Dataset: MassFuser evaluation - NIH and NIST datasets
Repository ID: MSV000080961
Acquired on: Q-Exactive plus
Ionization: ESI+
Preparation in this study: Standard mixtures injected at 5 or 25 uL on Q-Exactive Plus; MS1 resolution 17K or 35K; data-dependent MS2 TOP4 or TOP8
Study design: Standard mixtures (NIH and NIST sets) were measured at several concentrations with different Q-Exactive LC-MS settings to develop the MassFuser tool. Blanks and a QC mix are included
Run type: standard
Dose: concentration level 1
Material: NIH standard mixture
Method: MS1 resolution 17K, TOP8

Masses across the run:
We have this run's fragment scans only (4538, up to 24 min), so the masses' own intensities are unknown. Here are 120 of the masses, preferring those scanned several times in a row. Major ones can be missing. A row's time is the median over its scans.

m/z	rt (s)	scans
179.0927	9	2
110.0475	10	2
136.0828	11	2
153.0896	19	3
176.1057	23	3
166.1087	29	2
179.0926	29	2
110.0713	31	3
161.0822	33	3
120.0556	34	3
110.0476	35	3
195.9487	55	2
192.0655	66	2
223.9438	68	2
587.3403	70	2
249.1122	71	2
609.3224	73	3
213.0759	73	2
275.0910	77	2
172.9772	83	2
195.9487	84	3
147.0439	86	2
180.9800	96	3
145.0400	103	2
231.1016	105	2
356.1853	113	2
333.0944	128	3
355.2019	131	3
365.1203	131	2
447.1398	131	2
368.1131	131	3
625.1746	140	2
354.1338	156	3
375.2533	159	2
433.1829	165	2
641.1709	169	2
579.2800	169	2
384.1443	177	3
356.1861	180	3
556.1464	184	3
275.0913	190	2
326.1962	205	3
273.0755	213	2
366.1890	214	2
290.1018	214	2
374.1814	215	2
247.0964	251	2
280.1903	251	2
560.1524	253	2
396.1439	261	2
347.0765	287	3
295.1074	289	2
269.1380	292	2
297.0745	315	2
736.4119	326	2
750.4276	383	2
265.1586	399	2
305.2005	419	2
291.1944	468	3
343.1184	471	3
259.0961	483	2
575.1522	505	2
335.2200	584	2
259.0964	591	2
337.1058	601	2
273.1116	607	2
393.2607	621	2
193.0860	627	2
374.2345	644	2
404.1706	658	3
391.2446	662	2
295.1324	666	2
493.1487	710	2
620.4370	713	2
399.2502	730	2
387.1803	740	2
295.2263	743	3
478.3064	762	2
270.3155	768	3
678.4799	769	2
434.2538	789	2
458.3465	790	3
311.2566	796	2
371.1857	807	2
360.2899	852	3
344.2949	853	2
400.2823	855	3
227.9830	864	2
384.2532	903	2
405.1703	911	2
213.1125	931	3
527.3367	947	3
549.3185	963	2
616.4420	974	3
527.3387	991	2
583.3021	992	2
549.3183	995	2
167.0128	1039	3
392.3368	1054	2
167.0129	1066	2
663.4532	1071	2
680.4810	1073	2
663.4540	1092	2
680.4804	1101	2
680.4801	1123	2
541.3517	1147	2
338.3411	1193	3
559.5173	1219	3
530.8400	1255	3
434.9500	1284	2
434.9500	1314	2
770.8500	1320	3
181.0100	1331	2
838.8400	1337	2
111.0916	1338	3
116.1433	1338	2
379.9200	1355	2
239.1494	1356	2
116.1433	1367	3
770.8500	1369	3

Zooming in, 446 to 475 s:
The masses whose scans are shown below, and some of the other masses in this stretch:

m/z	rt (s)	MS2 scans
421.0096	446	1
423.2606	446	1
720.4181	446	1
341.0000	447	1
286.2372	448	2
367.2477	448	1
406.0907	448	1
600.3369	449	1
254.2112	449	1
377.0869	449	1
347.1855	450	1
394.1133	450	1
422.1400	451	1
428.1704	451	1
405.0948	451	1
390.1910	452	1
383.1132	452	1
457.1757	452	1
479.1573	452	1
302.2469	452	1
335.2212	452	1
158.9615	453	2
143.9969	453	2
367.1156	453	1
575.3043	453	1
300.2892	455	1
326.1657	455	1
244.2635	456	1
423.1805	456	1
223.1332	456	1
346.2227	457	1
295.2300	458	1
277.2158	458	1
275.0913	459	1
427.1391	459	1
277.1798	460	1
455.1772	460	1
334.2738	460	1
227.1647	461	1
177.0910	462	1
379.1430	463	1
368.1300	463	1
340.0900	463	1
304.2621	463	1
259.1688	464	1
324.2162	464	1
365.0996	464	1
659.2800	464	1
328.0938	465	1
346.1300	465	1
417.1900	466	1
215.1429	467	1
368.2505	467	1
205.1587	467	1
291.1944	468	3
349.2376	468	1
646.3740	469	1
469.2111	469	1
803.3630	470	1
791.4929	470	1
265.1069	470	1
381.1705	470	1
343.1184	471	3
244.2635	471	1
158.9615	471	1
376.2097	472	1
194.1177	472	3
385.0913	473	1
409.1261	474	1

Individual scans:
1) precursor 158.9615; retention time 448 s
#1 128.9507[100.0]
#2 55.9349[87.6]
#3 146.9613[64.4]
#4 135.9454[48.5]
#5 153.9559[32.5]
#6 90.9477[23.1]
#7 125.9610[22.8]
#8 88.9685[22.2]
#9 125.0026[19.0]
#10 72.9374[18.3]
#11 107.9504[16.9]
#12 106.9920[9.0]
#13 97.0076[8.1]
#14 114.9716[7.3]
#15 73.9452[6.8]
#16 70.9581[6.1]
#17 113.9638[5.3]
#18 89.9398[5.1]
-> Likely salt cluster ion.

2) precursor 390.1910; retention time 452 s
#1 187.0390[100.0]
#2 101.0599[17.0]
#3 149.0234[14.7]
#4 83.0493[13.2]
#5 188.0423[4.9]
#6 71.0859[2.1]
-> Composition C21H28NO6+; not identified further.
Peak assignments: m/z 187.0390 C11H7O3+ | m/z 149.0234 C8H5O3+ | m/z 101.0599 C5H9O2+ | m/z 83.0493 C5H7O+

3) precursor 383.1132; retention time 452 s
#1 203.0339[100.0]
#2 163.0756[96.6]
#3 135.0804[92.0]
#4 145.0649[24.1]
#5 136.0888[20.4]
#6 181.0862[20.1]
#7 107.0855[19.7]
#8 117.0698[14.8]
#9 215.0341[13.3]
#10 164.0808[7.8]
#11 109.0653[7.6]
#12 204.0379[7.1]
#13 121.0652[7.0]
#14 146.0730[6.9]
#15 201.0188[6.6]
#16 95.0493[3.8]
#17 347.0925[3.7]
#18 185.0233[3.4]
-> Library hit: 9-[[3-methyl-3-[(4-methyl-5-oxo-2H-furan-2-yl)methyl]oxiran-2-yl]methoxy]furo[3,2-g]chromen-7-one; C21H18O7; [M+H]+; CC1=CC(CC2(C)OC2COc2c3occc3cc3ccc(=O)oc23)OC1=O.
Peak assignments: m/z 347.0925 C21H15O5+ loss of 2 H2O | m/z 215.0341 C12H7O4+ (piece *COc1c2occc2cc2ccc(=O)oc12) | m/z 203.0339 C11H7O4+ (piece *Oc1c2occc2cc2ccc(=O)oc12) | m/z 181.0862 C10H13O3+ (piece *CC1OC1(C)CC1C=C(C)C(=O)O1) | m/z 163.0756 C10H11O2+ | m/z 145.0649 C10H9O+ | m/z 136.0888 C9H12O+• | m/z 135.0804 C9H11O+ | m/z 121.0652 C8H9O+ | m/z 117.0698 C9H9+ | m/z 109.0653 C7H9O+ | m/z 107.0855 C8H11+ | m/z 95.0493 C6H7O+

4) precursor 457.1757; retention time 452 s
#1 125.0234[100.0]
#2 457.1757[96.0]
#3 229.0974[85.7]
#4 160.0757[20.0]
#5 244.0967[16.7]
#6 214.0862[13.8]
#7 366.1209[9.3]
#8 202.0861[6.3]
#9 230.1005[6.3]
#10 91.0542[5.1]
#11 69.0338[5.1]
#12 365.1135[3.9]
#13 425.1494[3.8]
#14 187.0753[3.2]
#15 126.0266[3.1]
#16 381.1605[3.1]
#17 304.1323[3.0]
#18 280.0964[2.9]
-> C27H25N2O5+; most likely C27H24N2O5 as [M+H]+. No structure assigned.
Candidates for C27H24N2O5 [M+H]+, with the chance of each: Aspernigrin B, COc1cc(C(Cc2ccccc2)n2cc(C(N)=O)c(=O)cc2Cc2ccccc2)oc(=O)c1 0.70 | none of these 0.30
Peak assignments: m/z 457.1757 C27H25N2O5+ (precursor) | m/z 244.0967 C14H14NO3+ | m/z 229.0974 C13H13N2O2+ | m/z 214.0862 C13H12NO2+ | m/z 202.0861 C12H12NO2+ | m/z 160.0757 C10H10NO+ | m/z 125.0234 C6H5O3+ | m/z 91.0542 C7H7+ | m/z 69.0338 C4H5O+

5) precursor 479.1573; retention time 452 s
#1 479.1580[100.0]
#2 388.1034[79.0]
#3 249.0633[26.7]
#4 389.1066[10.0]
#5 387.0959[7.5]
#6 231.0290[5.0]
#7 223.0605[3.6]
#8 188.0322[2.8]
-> Comes out with scan 4, and the two masses fit one molecule, C27H24N2O5, as [M+H]+ there and [M+Na]+ here. So this ion is probably C27H24N2NaO5+.
Peak assignments: m/z 479.1580 C27H24N2NaO5+ (precursor) | m/z 388.1034 C20H17N2NaO5+• | m/z 249.0633 C13H10N2NaO2+ | m/z 231.0290 C12H7O5+ | m/z 223.0605 C11H11O5+

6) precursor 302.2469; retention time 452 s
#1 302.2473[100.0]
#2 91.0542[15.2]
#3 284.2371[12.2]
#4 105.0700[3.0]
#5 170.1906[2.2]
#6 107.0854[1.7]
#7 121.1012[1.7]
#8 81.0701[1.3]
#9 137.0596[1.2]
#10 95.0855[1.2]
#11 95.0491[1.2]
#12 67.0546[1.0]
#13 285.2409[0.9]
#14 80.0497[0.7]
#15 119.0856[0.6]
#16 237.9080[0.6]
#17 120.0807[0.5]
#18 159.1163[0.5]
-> Composition C20H32NO+; not identified further.
Peak assignments: m/z 302.2473 C20H32NO+ (precursor) | m/z 284.2371 C20H30N+ loss of H2O | m/z 170.1906 C11H24N+ | m/z 121.1012 C9H13+ | m/z 107.0854 C8H11+ | m/z 105.0700 C8H9+ | m/z 95.0855 C7H11+ | m/z 95.0491 C6H7O+ | m/z 91.0542 C7H7+ | m/z 81.0701 C6H9+ | m/z 80.0497 C5H6N+ | m/z 67.0546 C5H7+

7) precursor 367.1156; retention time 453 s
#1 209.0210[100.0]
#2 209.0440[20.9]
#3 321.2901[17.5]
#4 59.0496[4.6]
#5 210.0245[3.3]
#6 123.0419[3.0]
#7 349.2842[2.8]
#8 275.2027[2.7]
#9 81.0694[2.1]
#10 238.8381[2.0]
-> C19H20NaO6+; most likely C19H20O6 as [M+Na]+. No structure assigned. Likely class: Coumarins and derivatives.
Candidates for C19H20O6 [M+Na]+, with the chance of each: CC=C(C)C(=O)OC1c2c(ccc3ccc(=O)oc23)OC1C(C)(C)O 0.08 | CC(C)=CC(=O)OC1c2c(ccc3ccc(=O)oc23)OC1C(C)(C)O 0.03 | none of these 0.89
Peak assignments: m/z 209.0440 C10H9O5+ | m/z 209.0210 C11H6NaO3+ | m/z 59.0496 C3H7O+

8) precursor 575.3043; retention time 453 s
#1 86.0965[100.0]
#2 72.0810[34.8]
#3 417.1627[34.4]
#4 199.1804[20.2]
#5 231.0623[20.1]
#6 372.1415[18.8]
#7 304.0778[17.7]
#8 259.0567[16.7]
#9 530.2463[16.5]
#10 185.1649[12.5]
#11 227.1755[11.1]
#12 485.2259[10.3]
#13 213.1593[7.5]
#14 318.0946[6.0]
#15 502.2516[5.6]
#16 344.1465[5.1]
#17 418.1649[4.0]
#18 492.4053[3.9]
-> Precursor loses C2H7N to 530.2463. By mass alone: 86.0965 C5H12N+, 72.0810 C4H10N+.

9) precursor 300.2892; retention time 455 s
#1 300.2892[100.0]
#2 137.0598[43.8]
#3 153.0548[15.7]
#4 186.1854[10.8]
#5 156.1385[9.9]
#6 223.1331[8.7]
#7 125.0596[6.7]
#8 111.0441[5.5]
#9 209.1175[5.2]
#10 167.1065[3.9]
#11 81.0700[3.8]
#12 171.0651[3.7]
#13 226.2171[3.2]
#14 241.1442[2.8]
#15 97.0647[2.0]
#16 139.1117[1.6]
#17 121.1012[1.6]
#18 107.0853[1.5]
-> Best ion formula, uncertain: C18H38NO2+. This spectrum alone may not be enough to confirm it.

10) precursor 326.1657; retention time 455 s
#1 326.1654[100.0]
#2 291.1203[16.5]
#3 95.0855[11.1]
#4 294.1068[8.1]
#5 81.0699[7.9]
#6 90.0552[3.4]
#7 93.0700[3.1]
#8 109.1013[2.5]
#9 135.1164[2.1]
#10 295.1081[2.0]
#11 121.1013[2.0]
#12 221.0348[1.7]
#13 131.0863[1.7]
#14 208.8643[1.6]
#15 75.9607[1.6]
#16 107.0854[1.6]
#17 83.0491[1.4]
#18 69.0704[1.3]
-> By mass alone: 135.1164 C10H15+, 131.0863 C10H11+, 121.1013 C9H13+, 109.1013 C8H13+, 107.0854 C8H11+, 95.0855 C7H11+, 93.0700 C7H9+, 90.0552 C3H8NO2+, 83.0491 C5H7O+, 81.0699 C6H9+, 69.0704 C5H9+.

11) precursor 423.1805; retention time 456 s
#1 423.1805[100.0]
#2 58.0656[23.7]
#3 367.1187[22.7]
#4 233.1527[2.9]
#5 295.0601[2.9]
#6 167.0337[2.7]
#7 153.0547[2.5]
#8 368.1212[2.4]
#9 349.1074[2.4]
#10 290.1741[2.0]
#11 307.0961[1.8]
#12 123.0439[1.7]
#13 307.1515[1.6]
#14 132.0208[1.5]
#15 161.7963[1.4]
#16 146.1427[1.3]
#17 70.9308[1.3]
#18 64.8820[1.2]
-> Composition C25H27O6+; not identified further. This scan alone may not settle the call.
Peak assignments: m/z 423.1805 C25H27O6+ (precursor) | m/z 367.1187 C21H19O6+ loss of C4H8 | m/z 349.1074 C21H17O5+ loss of C4H10O | m/z 307.0961 C19H15O4+ | m/z 295.0601 C17H11O5+ | m/z 233.1527 C15H21O2+ | m/z 167.0337 C8H7O4+ | m/z 153.0547 C8H9O3+ | m/z 123.0439 C7H7O2+

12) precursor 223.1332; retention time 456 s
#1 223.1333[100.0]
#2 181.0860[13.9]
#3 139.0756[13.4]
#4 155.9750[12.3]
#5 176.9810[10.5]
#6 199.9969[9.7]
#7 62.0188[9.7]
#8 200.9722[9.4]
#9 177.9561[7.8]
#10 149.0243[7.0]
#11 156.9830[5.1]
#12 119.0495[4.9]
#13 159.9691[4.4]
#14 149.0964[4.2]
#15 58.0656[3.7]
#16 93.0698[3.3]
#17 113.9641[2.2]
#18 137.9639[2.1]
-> Precursor loses C3H6 to 181.0860. By mass alone: 149.0964 C10H13O+, 93.0698 C7H9+, 58.0656 C3H8N+.

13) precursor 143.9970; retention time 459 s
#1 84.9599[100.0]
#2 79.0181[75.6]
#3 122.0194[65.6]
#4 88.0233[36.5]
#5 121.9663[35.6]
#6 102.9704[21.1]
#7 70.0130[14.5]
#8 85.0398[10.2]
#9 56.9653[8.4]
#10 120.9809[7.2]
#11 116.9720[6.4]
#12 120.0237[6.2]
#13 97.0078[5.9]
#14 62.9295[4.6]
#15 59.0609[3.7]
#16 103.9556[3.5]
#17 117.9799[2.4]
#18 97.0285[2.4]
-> By mass alone: 79.0181 C5H3O+.

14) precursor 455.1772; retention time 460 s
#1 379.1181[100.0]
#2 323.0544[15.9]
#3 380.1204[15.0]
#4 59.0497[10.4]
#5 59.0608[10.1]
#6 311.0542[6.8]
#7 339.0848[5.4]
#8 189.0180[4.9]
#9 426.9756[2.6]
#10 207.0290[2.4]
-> By mass alone: 59.0608 C2H7N2+, 59.0497 C3H7O+.

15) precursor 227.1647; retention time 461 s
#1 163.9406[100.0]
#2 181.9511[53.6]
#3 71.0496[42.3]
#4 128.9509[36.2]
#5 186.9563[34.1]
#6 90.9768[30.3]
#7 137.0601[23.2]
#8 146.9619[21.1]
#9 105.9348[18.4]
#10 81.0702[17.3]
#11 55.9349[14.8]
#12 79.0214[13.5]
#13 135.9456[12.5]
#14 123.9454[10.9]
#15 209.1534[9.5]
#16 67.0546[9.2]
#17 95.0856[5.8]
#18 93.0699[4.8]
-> Best ion formula, uncertain: C13H23O3+. Much of the strong signal is not assigned to this ion.

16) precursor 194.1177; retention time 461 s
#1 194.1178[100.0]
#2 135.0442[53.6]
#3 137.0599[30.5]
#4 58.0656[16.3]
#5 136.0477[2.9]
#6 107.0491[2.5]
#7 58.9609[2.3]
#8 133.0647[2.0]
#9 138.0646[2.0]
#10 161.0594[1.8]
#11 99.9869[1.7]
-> Tentatively (4-carboxyphenyl)methyl-trimethylazanium, C[N+](C)(C)Cc1ccc(C(=O)O)cc1 (C11H16NO2, [M]+).
Candidates for C11H16NO2 [M]+, with the chance of each: (4-carboxyphenyl)methyl-trimethylazanium, C[N+](C)(C)Cc1ccc(C(=O)O)cc1 0.53 | (3-carboxyphenyl)methyl-trimethylazanium, C[N+](C)(C)Cc1cccc(C(=O)O)c1 0.06 | none of these 0.41
Peak assignments: m/z 194.1178 C11H16NO2+ (precursor) | m/z 137.0599 C8H9O2+ loss of C3H7N | m/z 135.0442 C8H7O2+ loss of C3H9N | m/z 107.0491 C7H7O+ loss of C4H9NO | m/z 58.0656 C3H8N+

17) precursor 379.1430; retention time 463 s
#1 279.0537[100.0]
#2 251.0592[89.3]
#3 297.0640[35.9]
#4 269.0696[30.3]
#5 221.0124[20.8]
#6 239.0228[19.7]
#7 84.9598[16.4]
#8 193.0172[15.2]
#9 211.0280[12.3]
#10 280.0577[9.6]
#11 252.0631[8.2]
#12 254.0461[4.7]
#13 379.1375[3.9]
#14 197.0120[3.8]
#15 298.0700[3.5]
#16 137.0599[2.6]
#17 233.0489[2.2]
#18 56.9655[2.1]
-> Likely metal adduct ion.

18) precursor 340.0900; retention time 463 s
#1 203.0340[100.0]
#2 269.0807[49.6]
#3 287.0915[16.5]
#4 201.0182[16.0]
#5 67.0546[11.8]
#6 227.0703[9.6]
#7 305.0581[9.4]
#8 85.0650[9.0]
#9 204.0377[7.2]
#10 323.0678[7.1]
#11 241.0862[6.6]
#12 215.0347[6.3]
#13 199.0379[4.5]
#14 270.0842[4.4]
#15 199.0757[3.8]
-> Formula candidates: C15H15N3NaO5+ 0.09. By mass alone: 85.0650 C5H9O+, 67.0546 C5H7+.

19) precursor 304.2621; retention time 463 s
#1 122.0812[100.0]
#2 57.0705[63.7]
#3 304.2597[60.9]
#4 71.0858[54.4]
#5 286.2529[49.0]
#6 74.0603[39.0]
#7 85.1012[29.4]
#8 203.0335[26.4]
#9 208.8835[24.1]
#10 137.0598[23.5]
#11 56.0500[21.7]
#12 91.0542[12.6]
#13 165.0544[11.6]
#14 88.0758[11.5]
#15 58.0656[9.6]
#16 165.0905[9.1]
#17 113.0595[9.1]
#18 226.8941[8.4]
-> Best ion formula, uncertain: C20H34NO+. This scan alone may not settle the call.
Peak assignments: m/z 286.2529 C20H32N+ loss of H2O | m/z 91.0542 C7H7+ | m/z 88.0758 C4H10NO+ | m/z 85.1012 C6H13+ | m/z 74.0603 C3H8NO+ | m/z 71.0858 C5H11+ | m/z 58.0656 C3H8N+ | m/z 57.0705 C4H9+ | m/z 56.0500 C3H6N+

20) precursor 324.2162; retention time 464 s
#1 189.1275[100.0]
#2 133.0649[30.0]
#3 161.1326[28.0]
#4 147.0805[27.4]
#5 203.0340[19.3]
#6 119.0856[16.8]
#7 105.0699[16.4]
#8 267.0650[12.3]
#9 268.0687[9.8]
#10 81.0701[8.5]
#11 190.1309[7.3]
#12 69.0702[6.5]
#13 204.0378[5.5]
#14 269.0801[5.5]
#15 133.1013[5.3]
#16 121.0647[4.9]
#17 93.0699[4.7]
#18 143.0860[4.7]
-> Best ion formula, uncertain: C18H30NO4+.
Peak assignments: m/z 189.1275 C13H17O+ | m/z 161.1326 C12H17+ | m/z 147.0805 C10H11O+ | m/z 143.0860 C11H11+ | m/z 133.1013 C10H13+ | m/z 133.0649 C9H9O+ | m/z 121.0647 C8H9O+ | m/z 119.0856 C9H11+ | m/z 105.0699 C8H9+ | m/z 93.0699 C7H9+ | m/z 81.0701 C6H9+ | m/z 69.0702 C5H9+

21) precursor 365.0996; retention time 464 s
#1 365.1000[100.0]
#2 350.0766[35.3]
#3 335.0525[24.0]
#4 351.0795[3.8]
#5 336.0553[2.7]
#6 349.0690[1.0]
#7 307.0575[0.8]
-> [M+Na]+ of C19H18O6; a weak lead is 6-Demethoxytangeretin, COc1ccc(-c2cc(=O)c3c(OC)cc(OC)c(OC)c3o2)cc1 or something close to it.
Peak assignments: m/z 365.1000 C19H18NaO6+ (precursor) | m/z 350.0766 C18H15NaO6+• | m/z 335.0525 C17H12NaO6+ loss of C2H6

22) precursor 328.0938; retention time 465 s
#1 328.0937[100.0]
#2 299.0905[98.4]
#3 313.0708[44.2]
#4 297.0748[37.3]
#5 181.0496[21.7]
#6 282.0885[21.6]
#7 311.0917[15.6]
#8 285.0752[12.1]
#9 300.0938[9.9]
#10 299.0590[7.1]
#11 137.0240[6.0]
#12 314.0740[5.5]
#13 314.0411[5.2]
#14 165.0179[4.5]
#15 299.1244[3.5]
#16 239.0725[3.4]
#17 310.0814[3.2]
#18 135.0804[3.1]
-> Likely metal adduct ion.

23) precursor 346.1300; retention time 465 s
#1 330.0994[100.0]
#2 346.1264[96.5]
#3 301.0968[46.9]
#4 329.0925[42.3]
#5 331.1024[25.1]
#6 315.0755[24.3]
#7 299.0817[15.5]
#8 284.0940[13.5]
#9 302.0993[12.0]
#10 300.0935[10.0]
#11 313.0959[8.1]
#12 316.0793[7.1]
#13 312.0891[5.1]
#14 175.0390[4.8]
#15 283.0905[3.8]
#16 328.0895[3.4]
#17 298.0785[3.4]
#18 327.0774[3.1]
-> Formula candidates: C18H21ClN3O2+ 0.09.

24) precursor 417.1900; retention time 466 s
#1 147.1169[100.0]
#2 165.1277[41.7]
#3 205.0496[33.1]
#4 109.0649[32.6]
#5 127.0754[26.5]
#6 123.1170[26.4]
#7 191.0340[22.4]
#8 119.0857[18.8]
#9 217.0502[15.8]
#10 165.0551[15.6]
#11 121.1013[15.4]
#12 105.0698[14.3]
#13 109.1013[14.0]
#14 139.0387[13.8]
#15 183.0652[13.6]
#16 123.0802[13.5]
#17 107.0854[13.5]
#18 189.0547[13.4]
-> Formula candidates: C23H29O7+ 0.73. Top candidate: [M+H]+ of C23H28O7. Assuming C23H29O7+: assigned product ions: 217.0502 C12H9O4+, 205.0496 C11H9O4+, 191.0340 C10H7O4+, 189.0547 C11H9O3+, 183.0652 C9H11O4+, 165.1277 C11H17O+, 165.0551 C9H9O3+, 147.1169 C11H15+, 139.0387 C7H7O3+, 127.0754 C7H11O2+, 123.1170 C9H15+, 123.0802 C8H11O+, 121.1013 C9H13+, 119.0857 C9H11+, 109.1013 C8H13+, 109.0649 C7H9O+, 107.0854 C8H11+, 105.0698 C8H9+.

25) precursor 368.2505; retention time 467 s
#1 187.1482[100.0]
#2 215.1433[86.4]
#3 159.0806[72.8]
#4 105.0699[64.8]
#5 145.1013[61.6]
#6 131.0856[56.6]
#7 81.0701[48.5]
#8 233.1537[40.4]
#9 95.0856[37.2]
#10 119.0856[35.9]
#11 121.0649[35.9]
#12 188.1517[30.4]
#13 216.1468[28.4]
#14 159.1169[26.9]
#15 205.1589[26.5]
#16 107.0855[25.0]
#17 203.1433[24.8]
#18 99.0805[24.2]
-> Best ion formula, uncertain: C21H35O5+. What was isolated is the M+1 isotope of that ion.

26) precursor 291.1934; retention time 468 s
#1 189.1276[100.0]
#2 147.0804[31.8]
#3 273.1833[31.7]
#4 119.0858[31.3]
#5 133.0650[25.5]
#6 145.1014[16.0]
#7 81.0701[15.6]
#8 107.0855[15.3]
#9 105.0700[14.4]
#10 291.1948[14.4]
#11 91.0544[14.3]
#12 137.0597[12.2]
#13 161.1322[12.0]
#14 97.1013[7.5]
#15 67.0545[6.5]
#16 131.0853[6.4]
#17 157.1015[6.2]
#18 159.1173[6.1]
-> Formula candidates: C16H28NaO3+ 0.25. Precursor loses H2O to 273.1833. By mass alone: 161.1322 C12H17+, 131.0853 C10H11+, 107.0855 C8H11+, 97.1013 C7H13+, 91.0544 C7H7+, 81.0701 C6H9+, 67.0545 C5H7+.

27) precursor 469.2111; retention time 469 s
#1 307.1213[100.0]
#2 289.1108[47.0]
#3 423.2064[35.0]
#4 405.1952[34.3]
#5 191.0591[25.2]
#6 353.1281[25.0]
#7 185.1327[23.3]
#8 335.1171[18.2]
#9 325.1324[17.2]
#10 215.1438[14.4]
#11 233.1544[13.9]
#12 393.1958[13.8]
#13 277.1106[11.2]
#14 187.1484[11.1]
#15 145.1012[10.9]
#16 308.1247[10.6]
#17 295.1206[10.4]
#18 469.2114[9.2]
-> Formula candidates: C21H33N4O6S+ 0.22. Precursor loses CH2O2 to 423.2064, CH2O2 + H2O to 405.1952. By mass alone: 145.1012 C11H13+.

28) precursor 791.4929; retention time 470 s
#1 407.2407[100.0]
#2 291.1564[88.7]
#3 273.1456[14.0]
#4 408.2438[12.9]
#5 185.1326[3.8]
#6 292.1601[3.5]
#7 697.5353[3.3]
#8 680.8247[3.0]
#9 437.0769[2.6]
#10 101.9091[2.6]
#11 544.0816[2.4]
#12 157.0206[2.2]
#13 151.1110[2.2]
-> Tentatively CCCCCC(=O)OC1C=C(CO)C(O)(CO)C2(C)C(O)CCC(C)(C)C12 (C21H36O6, [2M+Na]+). Another ion of the same compound would help confirm this.
Peak assignments: m/z 407.2407 C21H36NaO6+ | m/z 291.1564 C15H24NaO4+ | m/z 273.1456 C15H22NaO3+

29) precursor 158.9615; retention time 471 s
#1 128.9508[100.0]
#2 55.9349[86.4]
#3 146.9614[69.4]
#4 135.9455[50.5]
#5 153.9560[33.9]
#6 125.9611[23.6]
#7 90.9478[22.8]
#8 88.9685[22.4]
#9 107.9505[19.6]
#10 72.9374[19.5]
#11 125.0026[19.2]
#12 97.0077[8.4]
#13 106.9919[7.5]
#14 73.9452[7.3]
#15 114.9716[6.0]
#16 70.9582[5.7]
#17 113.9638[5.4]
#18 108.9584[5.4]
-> Likely salt cluster ion.

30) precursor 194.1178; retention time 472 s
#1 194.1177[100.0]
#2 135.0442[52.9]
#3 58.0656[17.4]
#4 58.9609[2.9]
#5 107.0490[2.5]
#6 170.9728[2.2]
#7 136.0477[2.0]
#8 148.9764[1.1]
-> Tentatively (4-carboxyphenyl)methyl-trimethylazanium, C[N+](C)(C)Cc1ccc(C(=O)O)cc1 (C11H16NO2, [M]+).
Candidates for C11H16NO2 [M]+, with the chance of each: (4-carboxyphenyl)methyl-trimethylazanium, C[N+](C)(C)Cc1ccc(C(=O)O)cc1 0.57 | (3-carboxyphenyl)methyl-trimethylazanium, C[N+](C)(C)Cc1cccc(C(=O)O)c1 0.06 | none of these 0.37
Peak assignments: m/z 194.1177 C11H16NO2+ (precursor) | m/z 135.0442 C8H7O2+ loss of C3H9N | m/z 107.0490 C7H7O+ loss of C4H9NO | m/z 58.0656 C3H8N+

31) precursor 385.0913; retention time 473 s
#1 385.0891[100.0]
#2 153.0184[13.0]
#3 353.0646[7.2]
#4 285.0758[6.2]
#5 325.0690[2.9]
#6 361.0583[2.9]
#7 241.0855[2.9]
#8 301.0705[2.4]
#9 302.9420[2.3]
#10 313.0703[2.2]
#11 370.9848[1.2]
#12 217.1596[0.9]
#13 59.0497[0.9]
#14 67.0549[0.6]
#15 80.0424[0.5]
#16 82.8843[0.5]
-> Formula candidates: C20H17O8+ 0.77; C12H21N2O10S+ 0.10; C14H18N4O7P+ 0.08. Top candidate: [M+H]+ of C20H16O8. Assuming C20H17O8+: assigned product ions: 353.0646 C19H13O7+, 313.0703 C17H13O6+, 301.0705 C16H13O6+, 285.0758 C16H13O5+, 241.0855 C15H13O3+, 153.0184 C7H5O4+, 67.0549 C5H7+, 59.0497 C3H7O+. Precursor loses CH4O to 353.0646, C2H4O2 to 325.0690.

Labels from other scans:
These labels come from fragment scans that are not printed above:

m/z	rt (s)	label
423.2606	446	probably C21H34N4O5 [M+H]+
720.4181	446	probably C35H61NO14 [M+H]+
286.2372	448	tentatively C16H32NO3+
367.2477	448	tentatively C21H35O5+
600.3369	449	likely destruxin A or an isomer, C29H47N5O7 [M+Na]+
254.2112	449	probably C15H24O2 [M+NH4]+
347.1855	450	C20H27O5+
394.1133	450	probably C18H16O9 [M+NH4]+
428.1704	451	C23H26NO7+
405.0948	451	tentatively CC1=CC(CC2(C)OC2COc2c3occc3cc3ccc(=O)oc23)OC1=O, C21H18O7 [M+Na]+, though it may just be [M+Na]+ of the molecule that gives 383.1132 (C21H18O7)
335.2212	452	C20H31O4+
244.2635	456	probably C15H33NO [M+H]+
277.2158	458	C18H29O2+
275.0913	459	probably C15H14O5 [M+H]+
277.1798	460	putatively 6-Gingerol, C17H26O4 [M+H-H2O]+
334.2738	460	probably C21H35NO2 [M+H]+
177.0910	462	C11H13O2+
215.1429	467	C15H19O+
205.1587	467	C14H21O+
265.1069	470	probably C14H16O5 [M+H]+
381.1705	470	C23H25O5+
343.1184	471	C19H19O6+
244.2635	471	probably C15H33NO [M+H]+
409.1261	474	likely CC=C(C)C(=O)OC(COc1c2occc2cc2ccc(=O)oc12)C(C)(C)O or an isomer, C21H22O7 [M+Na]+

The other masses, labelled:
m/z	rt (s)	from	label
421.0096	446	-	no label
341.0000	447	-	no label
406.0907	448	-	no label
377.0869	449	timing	probably [M+H]+ of the molecule that gives 394.1133 (C18H16O9)
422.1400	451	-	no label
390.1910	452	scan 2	C21H28NO6+
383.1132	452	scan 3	putatively 9-[[3-methyl-3-[(4-methyl-5-oxo-2H-furan-2-yl)methyl]oxiran-2-yl]methoxy]furo[3,2-g]chromen-7-one, C21H18O7 [M+H]+
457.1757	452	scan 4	probably C27H24N2O5 [M+H]+
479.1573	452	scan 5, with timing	probably [M+Na]+ of the molecule that gives 457.1757 (C27H24N2O5)
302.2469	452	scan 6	C20H32NO+
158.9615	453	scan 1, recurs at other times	probably a salt cluster ion (perhaps background, or a peak's tail)
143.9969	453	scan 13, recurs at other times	no label (perhaps background, or a peak's tail)
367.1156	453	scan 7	probably C19H20O6 [M+Na]+
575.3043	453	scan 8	no label
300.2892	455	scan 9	tentatively C18H38NO2+
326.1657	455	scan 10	no label
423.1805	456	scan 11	probably C25H27O6+
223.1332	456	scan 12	no label
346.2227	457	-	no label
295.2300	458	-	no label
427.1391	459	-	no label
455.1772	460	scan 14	no label
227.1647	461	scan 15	tentatively C13H23O3+ (the spectrum may be mixed)
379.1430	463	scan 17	probably a metal adduct ion
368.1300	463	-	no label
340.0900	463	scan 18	no label
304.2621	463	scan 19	tentatively C20H34NO+
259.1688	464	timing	probably [M+H-2H2O]+ of the molecule that gives 277.1798 (putatively 6-Gingerol)
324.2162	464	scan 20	tentatively C18H30NO4+
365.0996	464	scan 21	tentatively 6-Demethoxytangeretin or an isomer, C19H18O6 [M+Na]+
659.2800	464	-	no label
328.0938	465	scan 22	probably a metal adduct ion
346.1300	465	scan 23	no label
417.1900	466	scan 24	no label
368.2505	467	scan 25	perhaps an isotope peak of C21H35O5+
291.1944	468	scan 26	no label
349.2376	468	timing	probably [M+H-2H2O]+ of the molecule that gives 791.4929 (C21H36O6)
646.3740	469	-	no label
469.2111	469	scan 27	no label
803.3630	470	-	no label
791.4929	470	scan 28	tentatively CCCCCC(=O)OC1C=C(CO)C(O)(CO)C2(C)C(O)CCC(C)(C)C12, C21H36O6 [2M+Na]+
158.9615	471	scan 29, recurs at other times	probably a salt cluster ion (perhaps background, or a peak's tail)
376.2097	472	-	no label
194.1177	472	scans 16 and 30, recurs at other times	tentatively (4-carboxyphenyl)methyl-trimethylazanium, C11H16NO2 [M]+, usually a lab contaminant (perhaps background, or a peak's tail)
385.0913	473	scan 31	no label

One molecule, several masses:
- At 450 s, 2 masses probably come from one molecule, C18H16O9: 394.1133 [M+NH4]+ and 377.0869 [M+H]+.
- At 452 s, 2 masses probably come from one molecule, C27H24N2O5: 457.1757 [M+H]+ and 479.1573 [M+Na]+.
- At 460 s, 2 masses probably come from one molecule, putatively 6-Gingerol (C17H26O4): 277.1798 [M+H-H2O]+ and 259.1688 [M+H-2H2O]+.
- At 470 s, 2 masses probably come from one molecule, tentatively CCCCCC(=O)OC1C=C(CO)C(O)(CO)C2(C)C(O)CCC(C)(C)C12 (C21H36O6): 791.4929 [2M+Na]+ and 349.2376 [M+H-2H2O]+.